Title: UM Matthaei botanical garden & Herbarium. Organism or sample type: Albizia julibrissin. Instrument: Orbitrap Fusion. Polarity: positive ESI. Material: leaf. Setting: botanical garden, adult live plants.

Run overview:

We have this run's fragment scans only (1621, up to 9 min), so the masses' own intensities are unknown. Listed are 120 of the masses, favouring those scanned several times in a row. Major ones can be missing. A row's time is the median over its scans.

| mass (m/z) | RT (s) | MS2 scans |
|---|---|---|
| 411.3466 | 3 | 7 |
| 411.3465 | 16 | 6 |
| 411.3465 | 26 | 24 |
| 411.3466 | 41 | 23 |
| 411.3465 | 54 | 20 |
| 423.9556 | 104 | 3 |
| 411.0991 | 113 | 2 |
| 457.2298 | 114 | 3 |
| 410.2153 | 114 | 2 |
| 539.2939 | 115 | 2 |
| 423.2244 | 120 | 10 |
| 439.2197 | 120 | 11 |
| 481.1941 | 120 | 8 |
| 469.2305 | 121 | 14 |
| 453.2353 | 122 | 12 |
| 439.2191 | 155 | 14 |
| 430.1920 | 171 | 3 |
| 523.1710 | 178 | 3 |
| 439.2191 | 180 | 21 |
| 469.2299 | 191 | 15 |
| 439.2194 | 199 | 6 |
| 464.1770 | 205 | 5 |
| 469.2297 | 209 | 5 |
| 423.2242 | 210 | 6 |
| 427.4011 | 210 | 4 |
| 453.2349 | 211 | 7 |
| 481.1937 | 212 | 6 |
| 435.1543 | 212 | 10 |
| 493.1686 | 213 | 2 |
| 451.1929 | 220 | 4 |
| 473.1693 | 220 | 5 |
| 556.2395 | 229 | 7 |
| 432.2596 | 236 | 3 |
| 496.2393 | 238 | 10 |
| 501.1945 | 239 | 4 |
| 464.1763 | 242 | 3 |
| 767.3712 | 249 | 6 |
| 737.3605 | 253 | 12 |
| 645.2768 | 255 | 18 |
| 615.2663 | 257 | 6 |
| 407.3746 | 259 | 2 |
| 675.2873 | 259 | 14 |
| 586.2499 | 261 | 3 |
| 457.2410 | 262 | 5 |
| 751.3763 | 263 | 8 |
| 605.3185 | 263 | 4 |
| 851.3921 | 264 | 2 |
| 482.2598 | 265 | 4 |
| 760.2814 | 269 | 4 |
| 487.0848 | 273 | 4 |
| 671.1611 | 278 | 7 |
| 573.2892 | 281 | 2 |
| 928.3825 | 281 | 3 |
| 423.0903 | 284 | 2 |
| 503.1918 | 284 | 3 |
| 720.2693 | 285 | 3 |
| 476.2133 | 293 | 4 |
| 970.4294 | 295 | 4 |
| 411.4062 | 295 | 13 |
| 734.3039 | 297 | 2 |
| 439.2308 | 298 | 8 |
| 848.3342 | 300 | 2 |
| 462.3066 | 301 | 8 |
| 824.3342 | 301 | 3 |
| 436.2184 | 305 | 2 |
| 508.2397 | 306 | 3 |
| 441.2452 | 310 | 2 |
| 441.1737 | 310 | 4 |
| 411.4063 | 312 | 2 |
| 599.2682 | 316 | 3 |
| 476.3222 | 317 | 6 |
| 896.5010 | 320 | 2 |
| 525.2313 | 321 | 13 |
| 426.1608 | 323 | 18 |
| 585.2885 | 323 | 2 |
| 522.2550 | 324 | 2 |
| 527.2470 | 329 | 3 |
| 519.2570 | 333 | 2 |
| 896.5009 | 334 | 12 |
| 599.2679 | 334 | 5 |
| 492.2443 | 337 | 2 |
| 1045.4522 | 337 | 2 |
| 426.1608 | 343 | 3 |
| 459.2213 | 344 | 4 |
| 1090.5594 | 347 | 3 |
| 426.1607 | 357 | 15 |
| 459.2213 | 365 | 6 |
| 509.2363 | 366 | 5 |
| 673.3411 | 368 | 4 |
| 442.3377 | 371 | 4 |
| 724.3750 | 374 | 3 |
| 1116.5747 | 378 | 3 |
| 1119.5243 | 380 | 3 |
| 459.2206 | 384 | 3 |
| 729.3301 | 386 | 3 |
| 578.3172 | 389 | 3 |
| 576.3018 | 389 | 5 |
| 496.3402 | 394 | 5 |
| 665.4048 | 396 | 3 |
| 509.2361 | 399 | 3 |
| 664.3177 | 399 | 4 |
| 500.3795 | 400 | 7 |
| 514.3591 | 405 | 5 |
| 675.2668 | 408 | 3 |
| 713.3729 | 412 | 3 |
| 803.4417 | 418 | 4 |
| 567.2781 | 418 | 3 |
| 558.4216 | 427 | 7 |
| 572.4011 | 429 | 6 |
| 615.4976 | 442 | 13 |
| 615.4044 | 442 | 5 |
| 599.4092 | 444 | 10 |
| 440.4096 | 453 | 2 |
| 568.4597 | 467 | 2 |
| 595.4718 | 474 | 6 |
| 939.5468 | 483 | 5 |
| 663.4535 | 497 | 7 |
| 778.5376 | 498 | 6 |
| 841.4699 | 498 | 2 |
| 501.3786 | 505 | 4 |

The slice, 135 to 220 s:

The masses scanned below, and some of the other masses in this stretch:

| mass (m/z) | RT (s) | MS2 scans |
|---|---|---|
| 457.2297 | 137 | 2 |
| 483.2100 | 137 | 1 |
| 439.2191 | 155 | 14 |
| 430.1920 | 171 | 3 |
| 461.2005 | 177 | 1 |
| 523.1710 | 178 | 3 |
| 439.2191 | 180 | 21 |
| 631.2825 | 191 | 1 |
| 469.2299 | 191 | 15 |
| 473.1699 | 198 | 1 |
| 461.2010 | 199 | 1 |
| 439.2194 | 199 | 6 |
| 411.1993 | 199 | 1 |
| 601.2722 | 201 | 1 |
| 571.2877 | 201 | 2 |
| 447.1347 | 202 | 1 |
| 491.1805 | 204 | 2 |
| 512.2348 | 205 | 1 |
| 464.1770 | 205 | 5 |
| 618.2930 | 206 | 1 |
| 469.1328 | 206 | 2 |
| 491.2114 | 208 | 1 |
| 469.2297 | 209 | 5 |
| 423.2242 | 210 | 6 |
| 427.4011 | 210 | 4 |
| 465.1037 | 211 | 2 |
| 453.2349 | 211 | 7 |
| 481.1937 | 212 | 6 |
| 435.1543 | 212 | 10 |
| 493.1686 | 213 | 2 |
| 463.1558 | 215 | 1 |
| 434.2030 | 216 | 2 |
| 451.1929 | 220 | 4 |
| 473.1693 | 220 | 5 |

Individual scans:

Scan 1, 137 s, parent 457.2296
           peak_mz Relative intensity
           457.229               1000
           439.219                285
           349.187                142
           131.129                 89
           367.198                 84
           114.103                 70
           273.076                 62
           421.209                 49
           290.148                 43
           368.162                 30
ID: Neutral losses: H2O to 439.219, 2 H2O to 421.209. By mass alone: 131.129 C5H15N4+, 114.103 C5H12N3+. Formula candidates: C20H33N4O8+ 0.57. If right, neutral C20H32N4O8, [M+H]+. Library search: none.

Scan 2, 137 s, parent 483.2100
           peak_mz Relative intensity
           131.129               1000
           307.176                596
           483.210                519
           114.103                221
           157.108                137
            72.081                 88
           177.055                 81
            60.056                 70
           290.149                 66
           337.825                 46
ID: Ion C21H31N4O9+, likely [M+H]+ of C21H30N4O9; structure open. Estimated probability 0.98. Likely class: Organooxygen compounds.

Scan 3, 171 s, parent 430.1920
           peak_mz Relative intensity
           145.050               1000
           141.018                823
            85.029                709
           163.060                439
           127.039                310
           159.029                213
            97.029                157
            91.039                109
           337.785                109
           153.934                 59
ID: By mass alone: 97.029 C5H5O2+, 91.039 C3H7O3+, 85.029 C4H5O2+. Formula: undetermined. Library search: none.

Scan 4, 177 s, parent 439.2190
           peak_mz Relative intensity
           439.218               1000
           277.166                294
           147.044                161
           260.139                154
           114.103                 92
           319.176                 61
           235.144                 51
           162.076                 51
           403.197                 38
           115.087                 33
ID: Ion C20H31N4O7+, likely [M+H]+ of C20H30N4O7; structure open. Estimated probability 0.96.
Chance of each structure for C20H30N4O7 [M+H]+: N=C(NCCCCNC(=O)C=Cc1ccc(O)cc1)NC1OC(CO)C(O)C(O)C1O (in silico) 15%; something else 85%

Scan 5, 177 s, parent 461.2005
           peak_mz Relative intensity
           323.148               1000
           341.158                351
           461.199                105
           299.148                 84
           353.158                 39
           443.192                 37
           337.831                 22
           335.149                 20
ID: Comes out with scan 4, and the two masses fit one molecule, C20H30N4O7, as [M+H]+ there and [M+Na]+ here. That would make the ion C20H30N4NaO7+.

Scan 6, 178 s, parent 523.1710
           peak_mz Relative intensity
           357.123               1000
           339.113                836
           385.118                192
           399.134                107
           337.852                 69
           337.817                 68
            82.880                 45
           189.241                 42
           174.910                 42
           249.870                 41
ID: Formula candidates: C27H27N2O9+ 0.14. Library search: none.

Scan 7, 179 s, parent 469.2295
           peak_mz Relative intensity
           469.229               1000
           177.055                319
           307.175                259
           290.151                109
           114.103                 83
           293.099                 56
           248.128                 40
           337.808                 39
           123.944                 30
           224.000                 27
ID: Ion C21H33N4O8+, likely [M+H]+ of C21H32N4O8; structure open. Estimated probability 0.97.
Chance of each structure for C21H32N4O8 [M+H]+: COc1cc(C=CC(=O)NCCCCN=C(N)N)ccc1OC1OC(CO)C(O)C(O)C1O (in silico) 11%; something else 89%

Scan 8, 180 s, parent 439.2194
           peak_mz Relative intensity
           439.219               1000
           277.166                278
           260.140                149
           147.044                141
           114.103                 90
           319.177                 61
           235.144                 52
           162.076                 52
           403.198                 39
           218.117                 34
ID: Ion C20H31N4O7+, likely [M+H]+ of C20H30N4O7; structure open. Estimated probability 0.95.
Chance of each structure for C20H30N4O7 [M+H]+: N=C(NCCCCNC(=O)C=Cc1ccc(O)cc1)NC1OC(CO)C(O)C(O)C1O (in silico) 15%; something else 85%

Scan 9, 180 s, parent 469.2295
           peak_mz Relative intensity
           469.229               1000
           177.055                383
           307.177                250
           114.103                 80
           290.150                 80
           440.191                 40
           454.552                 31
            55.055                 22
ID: Ion C21H33N4O8+, likely [M+H]+ of C21H32N4O8; structure open. Estimated probability 0.98.
Chance of each structure for C21H32N4O8 [M+H]+: COc1cc(C=CC(=O)NCCCCN=C(N)N)ccc1OC1OC(CO)C(O)C(O)C1O (in silico) 11%; something else 89%

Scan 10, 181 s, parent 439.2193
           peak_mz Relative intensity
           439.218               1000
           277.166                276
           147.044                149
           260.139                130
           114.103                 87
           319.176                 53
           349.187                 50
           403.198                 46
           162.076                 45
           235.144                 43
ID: Ion C20H31N4O7+, likely [M+H]+ of C20H30N4O7; structure open. Estimated probability 0.96. Likely class: Cinnamic acids and derivatives.
Chance of each structure for C20H30N4O7 [M+H]+: N=C(NCCCCNC(=O)C=Cc1ccc(O)cc1)NC1OC(CO)C(O)C(O)C1O (in silico) 15%; something else 85%

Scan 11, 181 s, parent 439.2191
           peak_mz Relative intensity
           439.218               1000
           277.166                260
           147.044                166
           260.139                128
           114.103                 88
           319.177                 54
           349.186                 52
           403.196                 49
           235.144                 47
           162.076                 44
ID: Ion C20H31N4O7+, likely [M+H]+ of C20H30N4O7; structure open. Estimated probability 0.95. Likely class: Cinnamic acids and derivatives.
Chance of each structure for C20H30N4O7 [M+H]+: N=C(NCCCCNC(=O)C=Cc1ccc(O)cc1)NC1OC(CO)C(O)C(O)C1O (in silico) 15%; something else 85%

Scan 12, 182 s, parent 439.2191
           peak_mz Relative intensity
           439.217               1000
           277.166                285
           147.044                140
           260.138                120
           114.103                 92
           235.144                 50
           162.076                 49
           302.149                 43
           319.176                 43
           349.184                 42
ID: Ion C20H31N4O7+, likely [M+H]+ of C20H30N4O7; structure open. Estimated probability 0.94. Likely class: Cinnamic acids and derivatives.
Chance of each structure for C20H30N4O7 [M+H]+: N=C(NCCCCNC(=O)C=Cc1ccc(O)cc1)NC1OC(CO)C(O)C(O)C1O (in silico) 15%; something else 85%

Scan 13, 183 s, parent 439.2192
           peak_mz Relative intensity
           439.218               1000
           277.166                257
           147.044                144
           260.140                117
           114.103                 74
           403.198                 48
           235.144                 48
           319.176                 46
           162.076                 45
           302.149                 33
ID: Ion C20H31N4O7+, likely [M+H]+ of C20H30N4O7; structure open. Estimated probability 0.95. Likely class: Cinnamic acids and derivatives.
Chance of each structure for C20H30N4O7 [M+H]+: N=C(NCCCCNC(=O)C=Cc1ccc(O)cc1)NC1OC(CO)C(O)C(O)C1O (in silico) 15%; something else 85%

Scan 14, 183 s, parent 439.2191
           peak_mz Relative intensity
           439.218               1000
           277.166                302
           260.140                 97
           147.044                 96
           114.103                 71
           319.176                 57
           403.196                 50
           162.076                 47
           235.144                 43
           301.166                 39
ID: Ion C20H31N4O7+, likely [M+H]+ of C20H30N4O7; structure open. Estimated probability 0.94. Likely class: Cinnamic acids and derivatives.
Chance of each structure for C20H30N4O7 [M+H]+: N=C(NCCCCNC(=O)C=Cc1ccc(O)cc1)NC1OC(CO)C(O)C(O)C1O (in silico) 15%; something else 85%

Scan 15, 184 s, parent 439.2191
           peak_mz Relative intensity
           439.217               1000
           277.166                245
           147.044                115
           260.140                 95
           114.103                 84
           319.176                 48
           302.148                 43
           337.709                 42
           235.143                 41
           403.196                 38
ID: Ion C20H31N4O7+, likely [M+H]+ of C20H30N4O7; structure open. Estimated probability 0.94.
Chance of each structure for C20H30N4O7 [M+H]+: N=C(NCCCCNC(=O)C=Cc1ccc(O)cc1)NC1OC(CO)C(O)C(O)C1O (in silico) 15%; something else 85%

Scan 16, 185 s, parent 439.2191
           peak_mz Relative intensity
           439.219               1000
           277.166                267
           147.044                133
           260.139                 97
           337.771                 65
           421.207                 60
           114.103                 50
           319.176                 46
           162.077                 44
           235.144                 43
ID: Ion C20H31N4O7+, likely [M+H]+ of C20H30N4O7; structure open. Estimated probability 0.91.

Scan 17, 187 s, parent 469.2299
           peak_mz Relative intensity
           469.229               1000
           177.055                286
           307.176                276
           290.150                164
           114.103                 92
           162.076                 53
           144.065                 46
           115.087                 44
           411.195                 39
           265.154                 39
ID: Neutral losses: C6H10O5 to 307.176. Ion C21H33N4O8+, likely [M+H]+ of C21H32N4O8; structure open. Estimated probability 0.73.

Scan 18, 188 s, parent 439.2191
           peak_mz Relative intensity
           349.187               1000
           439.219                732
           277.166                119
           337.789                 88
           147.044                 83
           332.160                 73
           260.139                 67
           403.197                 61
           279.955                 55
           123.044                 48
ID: Neutral losses: C6H10O5 to 277.166. Ion C20H31N4O7+, likely [M+H]+ of C20H30N4O7; structure open. A better scan would help confirm this. Estimated probability 0.87.

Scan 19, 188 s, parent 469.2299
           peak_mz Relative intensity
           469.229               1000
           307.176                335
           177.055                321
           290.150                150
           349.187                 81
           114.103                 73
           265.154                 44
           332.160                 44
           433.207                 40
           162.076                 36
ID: Ion C21H33N4O8+, likely [M+H]+ of C21H32N4O8; structure open. Estimated probability 0.74.

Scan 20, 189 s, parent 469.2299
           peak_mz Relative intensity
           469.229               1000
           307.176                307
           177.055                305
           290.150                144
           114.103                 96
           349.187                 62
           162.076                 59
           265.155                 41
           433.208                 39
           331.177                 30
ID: Neutral losses: 2 H2O to 433.208, C6H10O5 to 307.176. Ion C21H33N4O8+, likely [M+H]+ of C21H32N4O8; structure open. Estimated probability 0.74.

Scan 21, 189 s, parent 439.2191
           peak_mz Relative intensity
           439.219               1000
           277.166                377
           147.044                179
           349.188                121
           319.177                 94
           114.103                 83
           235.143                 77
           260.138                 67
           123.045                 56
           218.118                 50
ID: Ion C20H31N4O7+, likely [M+H]+ of C20H30N4O7; structure open. Estimated probability 0.91.

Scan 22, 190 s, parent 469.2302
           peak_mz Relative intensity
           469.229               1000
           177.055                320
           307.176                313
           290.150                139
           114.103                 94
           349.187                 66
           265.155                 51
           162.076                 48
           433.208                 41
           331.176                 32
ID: Ion C21H33N4O8+, likely [M+H]+ of C21H32N4O8; structure open. Estimated probability 0.74.

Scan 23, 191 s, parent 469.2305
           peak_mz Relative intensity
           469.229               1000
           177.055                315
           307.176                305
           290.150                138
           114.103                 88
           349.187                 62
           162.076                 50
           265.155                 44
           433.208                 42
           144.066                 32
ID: Ion C21H33N4O8+, likely [M+H]+ of C21H32N4O8; structure open. Estimated probability 0.74.

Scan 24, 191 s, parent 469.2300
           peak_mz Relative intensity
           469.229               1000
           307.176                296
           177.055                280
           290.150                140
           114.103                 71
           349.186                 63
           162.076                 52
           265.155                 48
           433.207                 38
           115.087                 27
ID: Neutral losses: C6H10O5 to 307.176. Ion C21H33N4O8+, likely [M+H]+ of C21H32N4O8; structure open. Estimated probability 0.74.

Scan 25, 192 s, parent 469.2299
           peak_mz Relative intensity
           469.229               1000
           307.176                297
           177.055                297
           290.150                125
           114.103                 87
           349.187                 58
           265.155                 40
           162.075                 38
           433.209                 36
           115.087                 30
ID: Neutral losses: 2 H2O to 433.209, C6H10O5 to 307.176. Ion C21H33N4O8+, likely [M+H]+ of C21H32N4O8; structure open. Estimated probability 0.74.

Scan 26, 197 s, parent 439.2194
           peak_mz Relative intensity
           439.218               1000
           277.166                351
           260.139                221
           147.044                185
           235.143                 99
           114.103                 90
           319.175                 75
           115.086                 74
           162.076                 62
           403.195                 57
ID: Ion C20H31N4O7+, likely [M+H]+ of C20H30N4O7; structure open. Estimated probability 0.96. Likely class: Cinnamic acids and derivatives.
Chance of each structure for C20H30N4O7 [M+H]+: N=C(NCCCCNC(=O)C=Cc1ccc(O)cc1)NC1OC(CO)C(O)C(O)C1O (in silico) 15%; something else 85%

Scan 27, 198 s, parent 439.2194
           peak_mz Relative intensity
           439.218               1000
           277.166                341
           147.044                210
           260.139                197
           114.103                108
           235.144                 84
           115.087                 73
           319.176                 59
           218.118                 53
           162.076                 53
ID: Ion C20H31N4O7+, likely [M+H]+ of C20H30N4O7; structure open. Estimated probability 0.96. Likely class: Cinnamic acids and derivatives.
Chance of each structure for C20H30N4O7 [M+H]+: N=C(NCCCCNC(=O)C=Cc1ccc(O)cc1)NC1OC(CO)C(O)C(O)C1O (in silico) 15%; something else 85%

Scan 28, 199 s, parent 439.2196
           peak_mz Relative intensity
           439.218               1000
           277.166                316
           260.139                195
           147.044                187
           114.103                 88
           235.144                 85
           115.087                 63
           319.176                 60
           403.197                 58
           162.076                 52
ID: Ion C20H31N4O7+, likely [M+H]+ of C20H30N4O7; structure open. Estimated probability 0.95. Likely class: Cinnamic acids and derivatives.
Chance of each structure for C20H30N4O7 [M+H]+: N=C(NCCCCNC(=O)C=Cc1ccc(O)cc1)NC1OC(CO)C(O)C(O)C1O (in silico) 15%; something else 85%

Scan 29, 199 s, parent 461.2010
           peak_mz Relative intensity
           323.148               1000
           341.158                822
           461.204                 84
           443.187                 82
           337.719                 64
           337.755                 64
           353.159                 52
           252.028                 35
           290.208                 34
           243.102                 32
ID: Comes out with scan 26, and together they fit one molecule, C20H30N4O7, as [M+H]+ there and [M+Na]+ here. So this ion is probably C20H30N4NaO7+.

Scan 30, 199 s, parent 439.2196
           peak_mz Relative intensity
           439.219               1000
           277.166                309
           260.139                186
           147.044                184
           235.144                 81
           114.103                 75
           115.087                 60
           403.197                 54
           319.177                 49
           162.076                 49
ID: Ion C20H31N4O7+, likely [M+H]+ of C20H30N4O7; structure open. Estimated probability 0.96.
Chance of each structure for C20H30N4O7 [M+H]+: N=C(NCCCCNC(=O)C=Cc1ccc(O)cc1)NC1OC(CO)C(O)C(O)C1O (in silico) 15%; something else 85%

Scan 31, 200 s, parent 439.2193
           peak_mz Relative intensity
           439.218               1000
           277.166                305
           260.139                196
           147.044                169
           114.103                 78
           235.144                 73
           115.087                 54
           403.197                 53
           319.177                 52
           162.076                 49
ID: Ion C20H31N4O7+, likely [M+H]+ of C20H30N4O7; structure open. Estimated probability 0.95. Likely class: Cinnamic acids and derivatives.
Chance of each structure for C20H30N4O7 [M+H]+: N=C(NCCCCNC(=O)C=Cc1ccc(O)cc1)NC1OC(CO)C(O)C(O)C1O (in silico) 15%; something else 85%

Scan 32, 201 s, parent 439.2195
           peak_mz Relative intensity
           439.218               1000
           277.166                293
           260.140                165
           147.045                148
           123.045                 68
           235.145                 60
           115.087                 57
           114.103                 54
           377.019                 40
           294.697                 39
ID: Ion C20H31N4O7+, likely [M+H]+ of C20H30N4O7; structure open. Estimated probability 0.93. Likely class: Organooxygen compounds.
Chance of each structure for C20H30N4O7 [M+H]+: N=C(N)NCCCCNC(=O)C=Cc1ccc(OC2OC(CO)C(O)C(O)C2O)cc1 (in silico) 15%; something else 85%

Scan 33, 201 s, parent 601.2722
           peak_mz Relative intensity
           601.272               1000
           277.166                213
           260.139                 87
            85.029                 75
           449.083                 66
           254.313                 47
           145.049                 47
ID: Neutral losses: C12H20O10 to 277.166. By mass alone: 85.029 C4H5O2+. Formula candidates: C26H41N4O12+ 0.22. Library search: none.

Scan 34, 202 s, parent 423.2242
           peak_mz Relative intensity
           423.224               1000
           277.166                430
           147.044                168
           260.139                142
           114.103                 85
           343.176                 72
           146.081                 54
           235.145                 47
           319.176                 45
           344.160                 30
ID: Ion C20H31N4O6+, likely [M+H]+ of C20H30N4O6; structure open. Estimated probability 0.93. Likely class: Cinnamic acids and derivatives.

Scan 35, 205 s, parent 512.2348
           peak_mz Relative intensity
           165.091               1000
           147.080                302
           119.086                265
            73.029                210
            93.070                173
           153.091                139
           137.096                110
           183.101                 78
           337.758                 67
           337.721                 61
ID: Ion C21H38NO13+, likely [M+NH4]+ of C21H34O13; structure open. Estimated probability 0.98.

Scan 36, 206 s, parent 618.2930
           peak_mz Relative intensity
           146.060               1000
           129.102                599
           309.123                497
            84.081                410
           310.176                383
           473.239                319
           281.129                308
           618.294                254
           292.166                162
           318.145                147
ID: By mass alone: 84.081 C5H10N+. Possible markers: 84.081 (lysine or pipecolate immonium). Formula: undetermined. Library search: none.

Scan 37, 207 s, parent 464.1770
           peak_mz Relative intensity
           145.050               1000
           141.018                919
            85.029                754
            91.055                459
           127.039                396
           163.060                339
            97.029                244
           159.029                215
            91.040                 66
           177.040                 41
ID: Ion C19H30NO12+, likely [M+NH4]+ of C19H26O12; structure open. Estimated probability 1.00. Likely class: Organooxygen compounds.

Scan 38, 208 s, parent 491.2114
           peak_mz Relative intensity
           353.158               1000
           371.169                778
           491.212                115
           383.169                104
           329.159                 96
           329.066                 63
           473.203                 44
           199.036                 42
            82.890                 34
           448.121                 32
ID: Tentative composition C21H32N4NaO8+. This ion alone may not settle the call. Estimated probability 0.89.

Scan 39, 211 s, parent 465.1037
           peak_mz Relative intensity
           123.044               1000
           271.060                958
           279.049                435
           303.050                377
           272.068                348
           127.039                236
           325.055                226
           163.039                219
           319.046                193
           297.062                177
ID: The ion is C21H21O12+. Estimated probability 1.00.

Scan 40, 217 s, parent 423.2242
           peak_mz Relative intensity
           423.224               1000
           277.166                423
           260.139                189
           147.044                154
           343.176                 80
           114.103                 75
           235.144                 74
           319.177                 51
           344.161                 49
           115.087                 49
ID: Ion C20H31N4O6+, likely [M+H]+ of C20H30N4O6; structure open. Estimated probability 0.93. Likely class: Cinnamic acids and derivatives.

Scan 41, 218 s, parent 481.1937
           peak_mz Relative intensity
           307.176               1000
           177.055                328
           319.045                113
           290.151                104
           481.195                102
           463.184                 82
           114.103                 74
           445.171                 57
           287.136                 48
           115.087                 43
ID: Ion C21H29N4O9+, likely [M+H]+ of C21H28N4O9; structure open.

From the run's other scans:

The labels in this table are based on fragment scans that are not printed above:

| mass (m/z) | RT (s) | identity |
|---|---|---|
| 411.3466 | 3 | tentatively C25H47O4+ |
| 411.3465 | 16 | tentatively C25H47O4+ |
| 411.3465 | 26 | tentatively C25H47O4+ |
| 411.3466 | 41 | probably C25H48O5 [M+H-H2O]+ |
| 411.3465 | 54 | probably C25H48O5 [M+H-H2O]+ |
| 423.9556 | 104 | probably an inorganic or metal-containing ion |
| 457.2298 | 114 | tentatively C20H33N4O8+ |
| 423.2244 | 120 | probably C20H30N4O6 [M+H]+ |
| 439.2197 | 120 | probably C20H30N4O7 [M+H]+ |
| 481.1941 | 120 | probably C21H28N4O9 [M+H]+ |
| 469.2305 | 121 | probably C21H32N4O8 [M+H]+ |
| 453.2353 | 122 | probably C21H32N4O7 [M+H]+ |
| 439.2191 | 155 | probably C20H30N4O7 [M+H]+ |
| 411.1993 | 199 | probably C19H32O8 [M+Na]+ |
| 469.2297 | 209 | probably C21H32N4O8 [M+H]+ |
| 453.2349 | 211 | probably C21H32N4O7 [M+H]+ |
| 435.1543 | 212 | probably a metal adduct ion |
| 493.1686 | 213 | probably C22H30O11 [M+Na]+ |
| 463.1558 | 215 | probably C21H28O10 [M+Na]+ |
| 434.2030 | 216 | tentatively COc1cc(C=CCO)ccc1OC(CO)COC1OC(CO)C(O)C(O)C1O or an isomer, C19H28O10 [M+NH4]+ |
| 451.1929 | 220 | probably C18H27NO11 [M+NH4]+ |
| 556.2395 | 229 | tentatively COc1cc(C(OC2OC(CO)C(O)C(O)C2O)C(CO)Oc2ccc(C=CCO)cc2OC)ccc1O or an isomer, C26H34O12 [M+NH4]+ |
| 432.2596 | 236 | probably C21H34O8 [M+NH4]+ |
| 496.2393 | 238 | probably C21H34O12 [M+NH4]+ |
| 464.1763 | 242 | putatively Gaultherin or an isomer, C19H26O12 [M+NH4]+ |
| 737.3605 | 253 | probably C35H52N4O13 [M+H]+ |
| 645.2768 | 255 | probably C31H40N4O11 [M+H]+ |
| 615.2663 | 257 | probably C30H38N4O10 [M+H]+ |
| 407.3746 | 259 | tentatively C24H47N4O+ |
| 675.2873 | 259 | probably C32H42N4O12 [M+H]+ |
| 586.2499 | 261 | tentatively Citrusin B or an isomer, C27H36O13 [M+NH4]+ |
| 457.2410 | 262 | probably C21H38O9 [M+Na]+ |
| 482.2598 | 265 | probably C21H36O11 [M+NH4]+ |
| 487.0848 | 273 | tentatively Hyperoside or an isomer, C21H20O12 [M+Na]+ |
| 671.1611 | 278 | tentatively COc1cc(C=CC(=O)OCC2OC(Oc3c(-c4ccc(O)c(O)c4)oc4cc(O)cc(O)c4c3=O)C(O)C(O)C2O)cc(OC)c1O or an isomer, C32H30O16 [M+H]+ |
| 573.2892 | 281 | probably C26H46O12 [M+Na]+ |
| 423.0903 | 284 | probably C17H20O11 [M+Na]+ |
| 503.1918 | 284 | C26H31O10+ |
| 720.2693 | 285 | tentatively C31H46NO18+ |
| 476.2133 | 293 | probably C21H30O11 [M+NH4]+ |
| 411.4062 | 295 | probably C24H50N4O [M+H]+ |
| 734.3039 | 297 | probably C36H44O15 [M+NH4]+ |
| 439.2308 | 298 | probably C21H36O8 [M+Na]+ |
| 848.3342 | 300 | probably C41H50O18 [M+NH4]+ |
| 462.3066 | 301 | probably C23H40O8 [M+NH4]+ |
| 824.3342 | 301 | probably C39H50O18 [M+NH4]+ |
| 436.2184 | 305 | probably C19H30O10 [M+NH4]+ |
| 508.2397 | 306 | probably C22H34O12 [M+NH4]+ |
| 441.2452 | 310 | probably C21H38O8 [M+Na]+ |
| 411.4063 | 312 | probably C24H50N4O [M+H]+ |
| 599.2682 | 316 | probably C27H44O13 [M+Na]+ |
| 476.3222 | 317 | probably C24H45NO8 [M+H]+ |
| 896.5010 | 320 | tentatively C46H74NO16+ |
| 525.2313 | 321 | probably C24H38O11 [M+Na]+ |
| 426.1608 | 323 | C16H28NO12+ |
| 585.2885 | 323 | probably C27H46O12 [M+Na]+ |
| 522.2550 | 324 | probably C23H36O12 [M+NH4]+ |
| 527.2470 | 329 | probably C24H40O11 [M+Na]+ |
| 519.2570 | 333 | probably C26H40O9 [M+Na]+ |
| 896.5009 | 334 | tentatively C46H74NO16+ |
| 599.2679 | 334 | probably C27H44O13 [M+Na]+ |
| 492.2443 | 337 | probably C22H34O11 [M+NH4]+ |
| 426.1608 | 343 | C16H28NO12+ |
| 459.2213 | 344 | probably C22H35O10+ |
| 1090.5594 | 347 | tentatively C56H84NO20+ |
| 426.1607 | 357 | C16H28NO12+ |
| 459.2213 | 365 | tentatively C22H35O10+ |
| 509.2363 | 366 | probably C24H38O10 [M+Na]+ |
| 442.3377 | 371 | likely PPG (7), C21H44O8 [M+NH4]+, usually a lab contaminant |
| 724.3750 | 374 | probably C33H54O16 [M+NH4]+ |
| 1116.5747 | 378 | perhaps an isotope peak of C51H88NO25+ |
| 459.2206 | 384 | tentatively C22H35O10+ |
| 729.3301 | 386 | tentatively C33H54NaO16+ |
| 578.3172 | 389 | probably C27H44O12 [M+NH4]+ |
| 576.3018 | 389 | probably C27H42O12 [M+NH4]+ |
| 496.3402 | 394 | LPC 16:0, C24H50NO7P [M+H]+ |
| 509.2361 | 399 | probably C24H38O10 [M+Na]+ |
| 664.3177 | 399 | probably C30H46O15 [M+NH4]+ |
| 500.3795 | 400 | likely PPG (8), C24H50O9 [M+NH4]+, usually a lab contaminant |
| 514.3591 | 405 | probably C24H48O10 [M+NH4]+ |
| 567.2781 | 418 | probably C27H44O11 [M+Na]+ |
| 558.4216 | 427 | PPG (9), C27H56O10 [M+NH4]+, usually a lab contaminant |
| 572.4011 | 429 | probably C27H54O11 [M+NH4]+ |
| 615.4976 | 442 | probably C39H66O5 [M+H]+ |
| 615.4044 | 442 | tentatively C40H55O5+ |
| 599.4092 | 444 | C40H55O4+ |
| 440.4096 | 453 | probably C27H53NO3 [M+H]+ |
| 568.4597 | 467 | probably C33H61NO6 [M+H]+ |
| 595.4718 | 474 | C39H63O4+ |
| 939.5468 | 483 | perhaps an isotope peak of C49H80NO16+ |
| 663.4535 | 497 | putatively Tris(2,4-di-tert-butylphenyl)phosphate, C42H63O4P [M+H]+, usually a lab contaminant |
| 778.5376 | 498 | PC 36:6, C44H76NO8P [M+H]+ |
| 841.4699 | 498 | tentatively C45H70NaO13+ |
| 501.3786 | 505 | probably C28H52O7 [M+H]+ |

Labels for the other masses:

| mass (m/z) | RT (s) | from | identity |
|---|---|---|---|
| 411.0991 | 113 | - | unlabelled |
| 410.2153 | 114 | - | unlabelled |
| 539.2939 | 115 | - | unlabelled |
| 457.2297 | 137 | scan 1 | unlabelled |
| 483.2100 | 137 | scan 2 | probably C21H30N4O9 [M+H]+ |
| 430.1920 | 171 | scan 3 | unlabelled |
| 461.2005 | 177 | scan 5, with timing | probably [M+Na]+ of the molecule that gives 439.2191 (C20H30N4O7) |
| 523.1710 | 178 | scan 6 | unlabelled |
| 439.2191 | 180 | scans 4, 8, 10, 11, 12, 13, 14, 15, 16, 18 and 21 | probably C20H30N4O7 [M+H]+ |
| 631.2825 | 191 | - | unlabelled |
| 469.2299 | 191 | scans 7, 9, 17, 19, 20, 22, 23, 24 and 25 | probably C21H32N4O8 [M+H]+ |
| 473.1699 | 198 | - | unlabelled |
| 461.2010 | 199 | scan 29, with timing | probably [M+Na]+ of the molecule that gives 439.2194 (C20H30N4O7) |
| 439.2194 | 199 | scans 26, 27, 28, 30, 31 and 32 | probably C20H30N4O7 [M+H]+ |
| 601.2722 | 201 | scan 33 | unlabelled |
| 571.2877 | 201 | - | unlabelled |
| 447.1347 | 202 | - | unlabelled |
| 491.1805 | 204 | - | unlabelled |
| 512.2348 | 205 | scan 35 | probably C21H34O13 [M+NH4]+ |
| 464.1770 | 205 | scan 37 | probably C19H26O12 [M+NH4]+ |
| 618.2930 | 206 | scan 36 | unlabelled |
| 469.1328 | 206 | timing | probably [M+Na]+ of the molecule that gives 464.1770 (C19H26O12) |
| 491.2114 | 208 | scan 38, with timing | probably [M+Na]+ of the molecule that gives 469.2297 (C21H32N4O8) |
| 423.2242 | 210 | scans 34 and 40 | probably C20H30N4O6 [M+H]+ |
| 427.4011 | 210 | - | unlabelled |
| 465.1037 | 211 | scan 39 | C21H21O12+ |
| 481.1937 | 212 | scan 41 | probably C21H28N4O9 [M+H]+ |
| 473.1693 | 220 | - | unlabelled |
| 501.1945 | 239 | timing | probably [M+Na]+ of the molecule that gives 496.2393 (C21H34O12) |
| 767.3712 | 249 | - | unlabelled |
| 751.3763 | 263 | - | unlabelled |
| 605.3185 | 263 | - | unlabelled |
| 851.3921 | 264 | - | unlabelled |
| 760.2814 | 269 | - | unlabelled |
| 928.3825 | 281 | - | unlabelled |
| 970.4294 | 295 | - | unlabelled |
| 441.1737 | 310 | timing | probably [M+Na]+ of the molecule that gives 436.2184 (C19H30O10) |
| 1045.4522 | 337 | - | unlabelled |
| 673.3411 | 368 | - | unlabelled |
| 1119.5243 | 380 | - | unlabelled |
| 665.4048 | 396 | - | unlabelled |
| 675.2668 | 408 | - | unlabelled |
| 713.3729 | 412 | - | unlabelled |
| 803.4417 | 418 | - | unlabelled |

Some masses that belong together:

- At 180 s, 2 masses probably come from one molecule, C20H30N4O7: 439.2191 [M+H]+ and 461.2005 [M+Na]+.
- At 199 s, 2 masses probably come from one molecule, C20H30N4O7: 439.2194 [M+H]+ and 461.2010 [M+Na]+.
- At 205 s, 2 masses probably come from one molecule, C19H26O12: 464.1770 [M+NH4]+ and 469.1328 [M+Na]+.
- At 209 s, 2 masses probably come from one molecule, C21H32N4O8: 469.2297 [M+H]+ and 491.2114 [M+Na]+.
- At 238 s, 2 masses probably come from one molecule, C21H34O12: 496.2393 [M+NH4]+ and 501.1945 [M+Na]+.
- At 305 s, 2 masses probably come from one molecule, C19H30O10: 436.2184 [M+NH4]+ and 441.1737 [M+Na]+.